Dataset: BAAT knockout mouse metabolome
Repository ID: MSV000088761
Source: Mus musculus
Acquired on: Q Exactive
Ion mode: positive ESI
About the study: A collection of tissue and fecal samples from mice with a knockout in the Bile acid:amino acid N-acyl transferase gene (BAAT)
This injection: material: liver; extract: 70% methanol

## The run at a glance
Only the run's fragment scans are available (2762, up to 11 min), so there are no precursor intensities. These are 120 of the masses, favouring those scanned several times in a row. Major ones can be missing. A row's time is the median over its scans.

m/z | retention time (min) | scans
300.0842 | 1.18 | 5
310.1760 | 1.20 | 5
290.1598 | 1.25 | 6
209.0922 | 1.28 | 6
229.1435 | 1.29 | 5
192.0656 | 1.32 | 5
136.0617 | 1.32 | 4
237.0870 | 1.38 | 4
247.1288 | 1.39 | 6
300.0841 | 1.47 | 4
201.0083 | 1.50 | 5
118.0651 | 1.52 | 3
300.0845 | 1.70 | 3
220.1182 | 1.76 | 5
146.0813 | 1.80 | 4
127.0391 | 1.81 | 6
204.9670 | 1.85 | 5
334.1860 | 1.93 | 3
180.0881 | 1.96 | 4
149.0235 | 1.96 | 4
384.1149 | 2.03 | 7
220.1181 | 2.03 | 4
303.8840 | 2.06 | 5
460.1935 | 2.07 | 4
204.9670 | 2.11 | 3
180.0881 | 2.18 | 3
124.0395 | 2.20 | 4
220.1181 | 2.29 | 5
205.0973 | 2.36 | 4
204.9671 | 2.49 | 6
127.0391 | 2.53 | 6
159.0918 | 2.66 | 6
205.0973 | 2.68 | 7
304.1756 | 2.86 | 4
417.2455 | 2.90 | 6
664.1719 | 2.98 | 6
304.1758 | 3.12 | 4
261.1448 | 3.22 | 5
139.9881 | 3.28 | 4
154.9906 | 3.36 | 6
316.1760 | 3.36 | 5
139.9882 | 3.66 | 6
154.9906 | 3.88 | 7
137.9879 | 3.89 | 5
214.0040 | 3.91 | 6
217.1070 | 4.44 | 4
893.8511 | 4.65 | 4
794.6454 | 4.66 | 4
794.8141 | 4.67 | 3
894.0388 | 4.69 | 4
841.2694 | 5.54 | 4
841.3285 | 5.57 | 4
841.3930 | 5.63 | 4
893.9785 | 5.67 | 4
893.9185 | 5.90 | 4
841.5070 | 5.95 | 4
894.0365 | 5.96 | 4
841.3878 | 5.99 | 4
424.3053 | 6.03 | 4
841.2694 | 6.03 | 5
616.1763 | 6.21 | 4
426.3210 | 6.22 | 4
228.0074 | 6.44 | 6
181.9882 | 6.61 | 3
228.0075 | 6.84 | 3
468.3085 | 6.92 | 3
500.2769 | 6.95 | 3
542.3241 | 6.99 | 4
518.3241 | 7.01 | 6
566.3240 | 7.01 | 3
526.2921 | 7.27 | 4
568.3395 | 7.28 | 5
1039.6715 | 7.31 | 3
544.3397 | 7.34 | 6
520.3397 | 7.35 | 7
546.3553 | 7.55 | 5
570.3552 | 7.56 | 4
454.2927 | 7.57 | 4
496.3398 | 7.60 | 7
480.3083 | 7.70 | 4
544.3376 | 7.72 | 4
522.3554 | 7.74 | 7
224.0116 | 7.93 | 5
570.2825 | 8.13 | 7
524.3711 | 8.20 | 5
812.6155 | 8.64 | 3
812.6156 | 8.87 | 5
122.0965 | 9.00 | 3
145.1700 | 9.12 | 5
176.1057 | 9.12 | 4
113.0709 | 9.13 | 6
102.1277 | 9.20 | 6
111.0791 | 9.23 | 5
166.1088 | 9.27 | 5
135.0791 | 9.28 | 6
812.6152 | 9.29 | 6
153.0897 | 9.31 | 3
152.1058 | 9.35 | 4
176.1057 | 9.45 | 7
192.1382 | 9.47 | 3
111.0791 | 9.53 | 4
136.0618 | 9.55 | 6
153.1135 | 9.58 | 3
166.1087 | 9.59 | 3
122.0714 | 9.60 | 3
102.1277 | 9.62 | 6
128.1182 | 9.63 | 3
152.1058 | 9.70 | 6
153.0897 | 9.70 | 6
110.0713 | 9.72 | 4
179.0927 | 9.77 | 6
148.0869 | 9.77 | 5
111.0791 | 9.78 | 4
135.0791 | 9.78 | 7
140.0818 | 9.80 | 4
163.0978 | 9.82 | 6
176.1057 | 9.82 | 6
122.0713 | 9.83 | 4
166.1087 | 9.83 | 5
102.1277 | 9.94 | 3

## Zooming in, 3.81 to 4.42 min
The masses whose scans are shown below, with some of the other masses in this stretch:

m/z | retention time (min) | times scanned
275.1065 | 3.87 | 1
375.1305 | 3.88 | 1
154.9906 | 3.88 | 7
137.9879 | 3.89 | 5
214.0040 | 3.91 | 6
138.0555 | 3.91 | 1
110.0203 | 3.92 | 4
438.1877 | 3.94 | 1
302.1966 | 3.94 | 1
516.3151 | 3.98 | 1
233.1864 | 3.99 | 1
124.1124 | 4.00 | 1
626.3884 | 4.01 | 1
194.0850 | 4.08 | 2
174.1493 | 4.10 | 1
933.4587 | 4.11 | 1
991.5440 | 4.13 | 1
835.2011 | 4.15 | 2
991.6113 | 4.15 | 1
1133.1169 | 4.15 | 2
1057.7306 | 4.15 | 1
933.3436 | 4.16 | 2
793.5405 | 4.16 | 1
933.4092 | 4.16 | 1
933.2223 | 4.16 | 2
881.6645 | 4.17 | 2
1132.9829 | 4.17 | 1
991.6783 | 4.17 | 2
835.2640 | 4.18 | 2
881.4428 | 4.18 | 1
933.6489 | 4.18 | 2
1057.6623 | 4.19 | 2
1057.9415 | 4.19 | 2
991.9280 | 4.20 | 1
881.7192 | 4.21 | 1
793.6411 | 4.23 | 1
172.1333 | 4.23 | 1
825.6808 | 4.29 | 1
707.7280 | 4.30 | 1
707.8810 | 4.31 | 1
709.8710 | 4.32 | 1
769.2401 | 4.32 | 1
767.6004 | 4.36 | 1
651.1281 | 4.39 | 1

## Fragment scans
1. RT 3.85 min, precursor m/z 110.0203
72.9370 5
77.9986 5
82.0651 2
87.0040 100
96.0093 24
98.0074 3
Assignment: Reads as inorganic or metal-containing ion. Confidence 0.92.

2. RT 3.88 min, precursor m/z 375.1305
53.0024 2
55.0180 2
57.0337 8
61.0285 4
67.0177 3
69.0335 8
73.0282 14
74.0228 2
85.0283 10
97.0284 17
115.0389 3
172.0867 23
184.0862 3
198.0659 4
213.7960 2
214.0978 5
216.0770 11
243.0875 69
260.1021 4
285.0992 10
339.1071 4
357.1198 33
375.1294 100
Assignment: Ion C17H19N4O6+, likely [M+H]+ of C17H18N4O6; structure open. Confidence 0.99. Likely class: Pteridines and derivatives.
Peak assignments:
  m/z 57.0337 C3H5O+
  m/z 61.0285 C2H5O2+
  m/z 69.0335 C4H5O+
  m/z 73.0282 C3H5O2+
  m/z 85.0283 C4H5O2+
  m/z 97.0284 C5H5O2+
  m/z 115.0389 C5H7O3+
  m/z 172.0867 C10H10N3+
  m/z 184.0862 C11H10N3+
  m/z 198.0659 C11H8N3O+
  m/z 214.0978 C12H12N3O+
  m/z 216.0770 C11H10N3O2+
  m/z 243.0875 C12H11N4O2+
  m/z 260.1021 C13H14N3O3+
  m/z 357.1198 C17H17N4O5+ loss of H2O
  m/z 375.1294 C17H19N4O6+ (precursor)

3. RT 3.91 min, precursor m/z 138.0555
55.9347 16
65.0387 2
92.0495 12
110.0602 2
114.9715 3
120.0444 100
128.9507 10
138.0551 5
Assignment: Composition C7H8NO2+; not identified further. Confidence 1.00. Likely class: Benzene and substituted derivatives.
Peak assignments:
  m/z 92.0495 C6H6N+ loss of CH2O2
  m/z 120.0444 C7H6NO+ loss of H2O
  m/z 138.0551 C7H8NO2+ (precursor)

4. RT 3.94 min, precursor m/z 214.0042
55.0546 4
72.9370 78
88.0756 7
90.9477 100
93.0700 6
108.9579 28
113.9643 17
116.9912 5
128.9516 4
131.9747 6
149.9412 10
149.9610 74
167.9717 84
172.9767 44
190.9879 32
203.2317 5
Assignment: Reads as inorganic or metal-containing ion. Confidence 0.80.

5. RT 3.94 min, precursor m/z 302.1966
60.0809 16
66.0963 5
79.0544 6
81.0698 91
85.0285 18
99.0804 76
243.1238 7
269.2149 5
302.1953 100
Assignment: Ion C15H28NO5+, likely [M+H]+ of C15H27NO5; structure open. Confidence 0.74.
Peak assignments:
  m/z 60.0809 C3H10N+
  m/z 79.0544 C6H7+
  m/z 81.0698 C6H9+
  m/z 85.0285 C4H5O2+
  m/z 99.0804 C6H11O+
  m/z 302.1953 C15H28NO5+ (precursor)

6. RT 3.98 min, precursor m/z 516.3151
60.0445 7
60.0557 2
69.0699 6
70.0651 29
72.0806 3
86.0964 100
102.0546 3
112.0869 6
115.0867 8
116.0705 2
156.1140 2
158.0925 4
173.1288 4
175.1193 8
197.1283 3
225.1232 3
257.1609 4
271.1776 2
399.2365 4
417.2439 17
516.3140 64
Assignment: Ion C22H42N7O7+, likely [M+H]+ of C22H41N7O7; structure open. Confidence 0.85.
Peak assignments:
  m/z 60.0445 C2H6NO+
  m/z 69.0699 C5H9+
  m/z 70.0651 C4H8N+
  m/z 86.0964 C5H12N+
  m/z 112.0869 C5H10N3+
  m/z 115.0867 C5H11N2O+
  m/z 158.0925 C6H12N3O2+
  m/z 175.1193 C6H15N4O2+
  m/z 417.2439 C17H33N6O6+ loss of C5H9NO
  m/z 516.3140 C22H42N7O7+ (precursor)

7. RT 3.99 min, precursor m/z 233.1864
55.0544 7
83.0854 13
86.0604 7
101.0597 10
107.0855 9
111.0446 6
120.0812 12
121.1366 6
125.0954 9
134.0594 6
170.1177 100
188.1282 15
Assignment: Tentative composition C11H25N2O3+. Confidence 0.89.
Possible structures for C11H21NO3 [M+NH4]+ (probability):
  9% ethyl 9-amino-9-oxononanoate, CCOC(=O)CCCCCCCC(N)=O
  3% CN(C)C(=O)CCCCCCCC(=O)O (in silico)
  88% not listed
Peak assignments:
  m/z 55.0544 C4H7+
  m/z 83.0854 C6H11+
  m/z 86.0604 C4H8NO+
  m/z 101.0597 C5H9O2+
  m/z 107.0855 C8H11+
  m/z 111.0446 C6H7O2+
  m/z 125.0954 C8H13O+
  m/z 170.1177 C9H16NO2+
  m/z 188.1282 C9H18NO3+ loss of C2H7N

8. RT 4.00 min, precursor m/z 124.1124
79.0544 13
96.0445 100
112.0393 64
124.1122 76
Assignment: Tentative composition C8H14N+. Possibly formed in the source.

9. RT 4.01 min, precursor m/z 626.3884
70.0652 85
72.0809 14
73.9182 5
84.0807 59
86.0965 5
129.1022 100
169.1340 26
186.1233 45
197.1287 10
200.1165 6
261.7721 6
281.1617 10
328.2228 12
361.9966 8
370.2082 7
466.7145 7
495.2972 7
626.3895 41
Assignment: Ion C29H52N7O8+, likely [M+H]+ of C29H51N7O8; structure open. Confidence 0.72.
Peak assignments:
  m/z 70.0652 C4H8N+
  m/z 72.0809 C4H10N+
  m/z 84.0807 C5H10N+
  m/z 86.0965 C5H12N+
  m/z 169.1340 C9H17N2O+
  m/z 186.1233 C8H16N3O2+
  m/z 197.1287 C10H17N2O2+
  m/z 281.1617 C13H21N4O3+
  m/z 328.2228 C16H30N3O4+
  m/z 370.2082 C16H28N5O5+
  m/z 626.3895 C29H52N7O8+ (precursor)

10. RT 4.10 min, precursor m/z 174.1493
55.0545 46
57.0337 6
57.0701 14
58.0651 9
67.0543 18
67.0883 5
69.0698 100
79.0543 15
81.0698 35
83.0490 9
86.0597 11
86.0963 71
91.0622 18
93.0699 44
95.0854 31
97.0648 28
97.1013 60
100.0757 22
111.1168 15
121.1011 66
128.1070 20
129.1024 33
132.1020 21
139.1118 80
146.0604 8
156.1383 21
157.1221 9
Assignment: Level 3: related to the [M+H]+ ion of Allyl hexanoate, C=CCOC(=O)CCCCC, with +H3N (+17.0265 Da). 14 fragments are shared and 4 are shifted. Ion formula C9H20NO2+. Suggests ammonia added, most simply the ammonium adduct of the same compound. The scaffold is a hypothesis.
Peak assignments:
  m/z 55.0545 C4H7+
  m/z 57.0337 C3H5O+
  m/z 57.0701 C4H9+
  m/z 67.0543 C5H7+
  m/z 69.0698 C5H9+
  m/z 79.0543 C6H7+
  m/z 81.0698 C6H9+
  m/z 83.0490 C5H7O+
  m/z 86.0597 C4H8NO+ loss of C5H12O
  m/z 86.0963 C5H12N+ loss of C4H8O2
  m/z 93.0699 C7H9+
  m/z 95.0854 C7H11+
  m/z 97.0648 C6H9O+
  m/z 97.1013 C7H13+ loss of C2H7NO2
  m/z 100.0757 C5H10NO+ loss of C4H10O
  m/z 111.1168 C8H15+ loss of CH5NO2
  m/z 121.1011 C9H13+ loss of 2 H2O + NH3
  m/z 128.1070 C7H14NO+ loss of C2H6O
  m/z 132.1020 C6H14NO2+ loss of C3H6
  m/z 139.1118 C9H15O+ loss of H2O + NH3
  m/z 156.1383 C9H18NO+ loss of H2O
  m/z 157.1221 C9H17O2+ loss of NH3

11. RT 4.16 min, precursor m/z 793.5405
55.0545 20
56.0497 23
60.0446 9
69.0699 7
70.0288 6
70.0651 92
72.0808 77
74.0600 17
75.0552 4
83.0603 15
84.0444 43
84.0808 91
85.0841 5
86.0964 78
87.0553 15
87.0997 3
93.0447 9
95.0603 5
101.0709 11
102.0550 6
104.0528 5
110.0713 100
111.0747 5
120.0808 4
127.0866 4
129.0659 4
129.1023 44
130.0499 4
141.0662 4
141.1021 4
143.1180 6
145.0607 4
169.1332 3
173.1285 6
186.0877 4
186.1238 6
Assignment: Small ions: 173.1285 C8H17N2O2+, 143.1180 C7H15N2O+, 110.0713 C5H8N3+, 102.0550 C4H8NO2+, 101.0709 C4H9N2O+, 93.0447 C5H5N2+, 87.0553 C3H7N2O+, 86.0964 C5H12N+, 84.0808 C5H10N+, 84.0444 C4H6NO+, 83.0603 C4H7N2+, 74.0600 C3H8NO+, 72.0808 C4H10N+, 70.0651 C4H8N+, 70.0288 C3H4NO+, 69.0699 C5H9+, 60.0446 C2H6NO+, 56.0497 C3H6N+, 55.0545 C4H7+. Commonly read as 110.0713 (histidine immonium), 86.0964 (leucine or isoleucine immonium), 84.0808 (lysine or pipecolate immonium), though other structures fit.

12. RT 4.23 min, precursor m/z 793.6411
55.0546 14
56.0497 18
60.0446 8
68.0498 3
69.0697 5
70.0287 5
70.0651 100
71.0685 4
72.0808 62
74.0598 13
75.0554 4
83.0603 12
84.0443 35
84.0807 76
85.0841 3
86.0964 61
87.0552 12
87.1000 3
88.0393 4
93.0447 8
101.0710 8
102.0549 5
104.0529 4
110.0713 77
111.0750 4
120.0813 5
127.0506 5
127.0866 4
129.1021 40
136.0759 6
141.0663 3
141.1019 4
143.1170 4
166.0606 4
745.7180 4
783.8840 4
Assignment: Small ions: 127.0506 C5H7N2O2+, 110.0713 C5H8N3+, 102.0549 C4H8NO2+, 101.0710 C4H9N2O+, 93.0447 C5H5N2+, 87.0552 C3H7N2O+, 86.0964 C5H12N+, 84.0807 C5H10N+, 84.0443 C4H6NO+, 83.0603 C4H7N2+, 74.0598 C3H8NO+, 72.0808 C4H10N+, 70.0651 C4H8N+, 69.0697 C5H9+, 60.0446 C2H6NO+, 56.0497 C3H6N+, 55.0546 C4H7+. Commonly read as 110.0713 (histidine immonium), 86.0964 (leucine or isoleucine immonium), 84.0807 (lysine or pipecolate immonium), though other structures fit.

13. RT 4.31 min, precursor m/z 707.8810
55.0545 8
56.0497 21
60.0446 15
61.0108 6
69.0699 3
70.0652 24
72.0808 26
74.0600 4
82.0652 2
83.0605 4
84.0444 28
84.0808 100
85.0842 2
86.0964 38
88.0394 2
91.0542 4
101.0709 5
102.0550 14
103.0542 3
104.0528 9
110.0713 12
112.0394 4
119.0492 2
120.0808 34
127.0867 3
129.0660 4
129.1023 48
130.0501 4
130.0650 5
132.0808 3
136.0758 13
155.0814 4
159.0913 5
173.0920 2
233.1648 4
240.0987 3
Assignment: Small ions: 159.0913 C10H11N2+, 110.0713 C5H8N3+, 102.0550 C4H8NO2+, 86.0964 C5H12N+, 84.0808 C5H10N+, 84.0444 C4H6NO+, 72.0808 C4H10N+, 70.0652 C4H8N+, 60.0446 C2H6NO+, 56.0497 C3H6N+, 55.0545 C4H7+. Commonly read as 86.0964 (leucine or isoleucine immonium), 84.0808 (lysine or pipecolate immonium), 84.0444 (glutamate or glutamine fragment), though other structures fit.

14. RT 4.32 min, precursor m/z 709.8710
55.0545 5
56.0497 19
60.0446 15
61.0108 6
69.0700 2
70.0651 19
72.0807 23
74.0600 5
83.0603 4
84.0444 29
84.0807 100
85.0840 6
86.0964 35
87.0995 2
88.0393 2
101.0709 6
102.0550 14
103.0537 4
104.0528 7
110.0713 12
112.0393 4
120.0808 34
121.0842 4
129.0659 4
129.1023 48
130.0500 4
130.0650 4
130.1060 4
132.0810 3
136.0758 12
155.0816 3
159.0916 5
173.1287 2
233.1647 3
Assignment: Small ions: 159.0916 C10H11N2+, 110.0713 C5H8N3+, 102.0550 C4H8NO2+, 101.0709 C4H9N2O+, 86.0964 C5H12N+, 84.0807 C5H10N+, 84.0444 C4H6NO+, 72.0807 C4H10N+, 70.0651 C4H8N+, 60.0446 C2H6NO+, 56.0497 C3H6N+. Commonly read as 86.0964 (leucine or isoleucine immonium), 84.0807 (lysine or pipecolate immonium), 84.0444 (glutamate or glutamine fragment), though other structures fit.

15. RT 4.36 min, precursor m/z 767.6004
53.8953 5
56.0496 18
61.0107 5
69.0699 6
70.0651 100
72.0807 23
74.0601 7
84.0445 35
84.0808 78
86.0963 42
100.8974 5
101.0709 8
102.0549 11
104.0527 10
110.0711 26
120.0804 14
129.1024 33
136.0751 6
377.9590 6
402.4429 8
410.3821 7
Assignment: Small ions: 110.0711 C5H8N3+, 102.0549 C4H8NO2+, 101.0709 C4H9N2O+, 86.0963 C5H12N+, 84.0808 C5H10N+, 84.0445 C4H6NO+, 74.0601 C3H8NO+, 72.0807 C4H10N+, 70.0651 C4H8N+, 69.0699 C5H9+, 56.0496 C3H6N+. Commonly read as 110.0711 (histidine immonium), 86.0963 (leucine or isoleucine immonium), 84.0808 (lysine or pipecolate immonium), though other structures fit.

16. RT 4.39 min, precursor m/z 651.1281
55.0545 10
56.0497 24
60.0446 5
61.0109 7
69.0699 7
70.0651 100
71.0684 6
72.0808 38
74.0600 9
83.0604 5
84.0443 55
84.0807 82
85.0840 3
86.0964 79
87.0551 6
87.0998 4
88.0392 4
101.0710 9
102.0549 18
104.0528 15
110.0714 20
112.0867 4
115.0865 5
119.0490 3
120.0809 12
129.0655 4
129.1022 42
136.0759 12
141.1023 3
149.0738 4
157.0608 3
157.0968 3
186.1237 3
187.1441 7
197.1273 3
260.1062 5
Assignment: Small ions: 110.0714 C5H8N3+, 102.0549 C4H8NO2+, 101.0710 C4H9N2O+, 87.0551 C3H7N2O+, 86.0964 C5H12N+, 84.0807 C5H10N+, 84.0443 C4H6NO+, 74.0600 C3H8NO+, 72.0808 C4H10N+, 70.0651 C4H8N+, 69.0699 C5H9+, 56.0497 C3H6N+, 55.0545 C4H7+. Commonly read as 110.0714 (histidine immonium), 86.0964 (leucine or isoleucine immonium), 84.0807 (lysine or pipecolate immonium), though other structures fit.

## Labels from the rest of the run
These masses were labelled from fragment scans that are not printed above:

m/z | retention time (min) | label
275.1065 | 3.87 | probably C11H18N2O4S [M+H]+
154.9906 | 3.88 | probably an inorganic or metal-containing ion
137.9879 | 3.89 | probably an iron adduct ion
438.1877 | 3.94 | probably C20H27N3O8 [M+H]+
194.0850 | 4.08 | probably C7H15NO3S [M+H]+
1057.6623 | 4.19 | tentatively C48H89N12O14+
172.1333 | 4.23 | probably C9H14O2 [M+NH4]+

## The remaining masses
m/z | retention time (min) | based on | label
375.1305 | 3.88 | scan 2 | probably C17H18N4O6 [M+H]+
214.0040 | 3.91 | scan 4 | probably an inorganic or metal-containing ion
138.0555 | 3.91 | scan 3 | C7H8NO2+
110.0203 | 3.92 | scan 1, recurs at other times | probably an inorganic or metal-containing ion (perhaps background, or a peak's tail)
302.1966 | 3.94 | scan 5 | probably C15H27NO5 [M+H]+
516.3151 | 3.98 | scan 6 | probably C22H41N7O7 [M+H]+
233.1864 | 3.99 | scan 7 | tentatively C11H25N2O3+
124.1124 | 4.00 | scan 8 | tentatively C8H14N+
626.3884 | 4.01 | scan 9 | probably C29H51N7O8 [M+H]+
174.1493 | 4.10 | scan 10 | C9H20NO2+
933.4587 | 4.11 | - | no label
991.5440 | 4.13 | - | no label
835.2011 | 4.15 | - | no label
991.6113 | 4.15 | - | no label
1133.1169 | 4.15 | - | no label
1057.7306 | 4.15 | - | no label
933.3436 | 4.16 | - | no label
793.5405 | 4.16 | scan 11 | no label
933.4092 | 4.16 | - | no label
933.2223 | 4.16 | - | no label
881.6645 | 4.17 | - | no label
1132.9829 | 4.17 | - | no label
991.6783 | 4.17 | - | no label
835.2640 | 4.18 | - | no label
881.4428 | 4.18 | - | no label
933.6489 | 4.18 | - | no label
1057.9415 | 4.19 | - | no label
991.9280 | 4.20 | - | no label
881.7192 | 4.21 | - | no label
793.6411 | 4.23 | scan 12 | no label
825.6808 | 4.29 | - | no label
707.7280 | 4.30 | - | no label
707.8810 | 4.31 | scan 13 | no label
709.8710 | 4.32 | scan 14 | no label
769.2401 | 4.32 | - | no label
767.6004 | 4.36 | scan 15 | no label
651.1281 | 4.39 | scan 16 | no label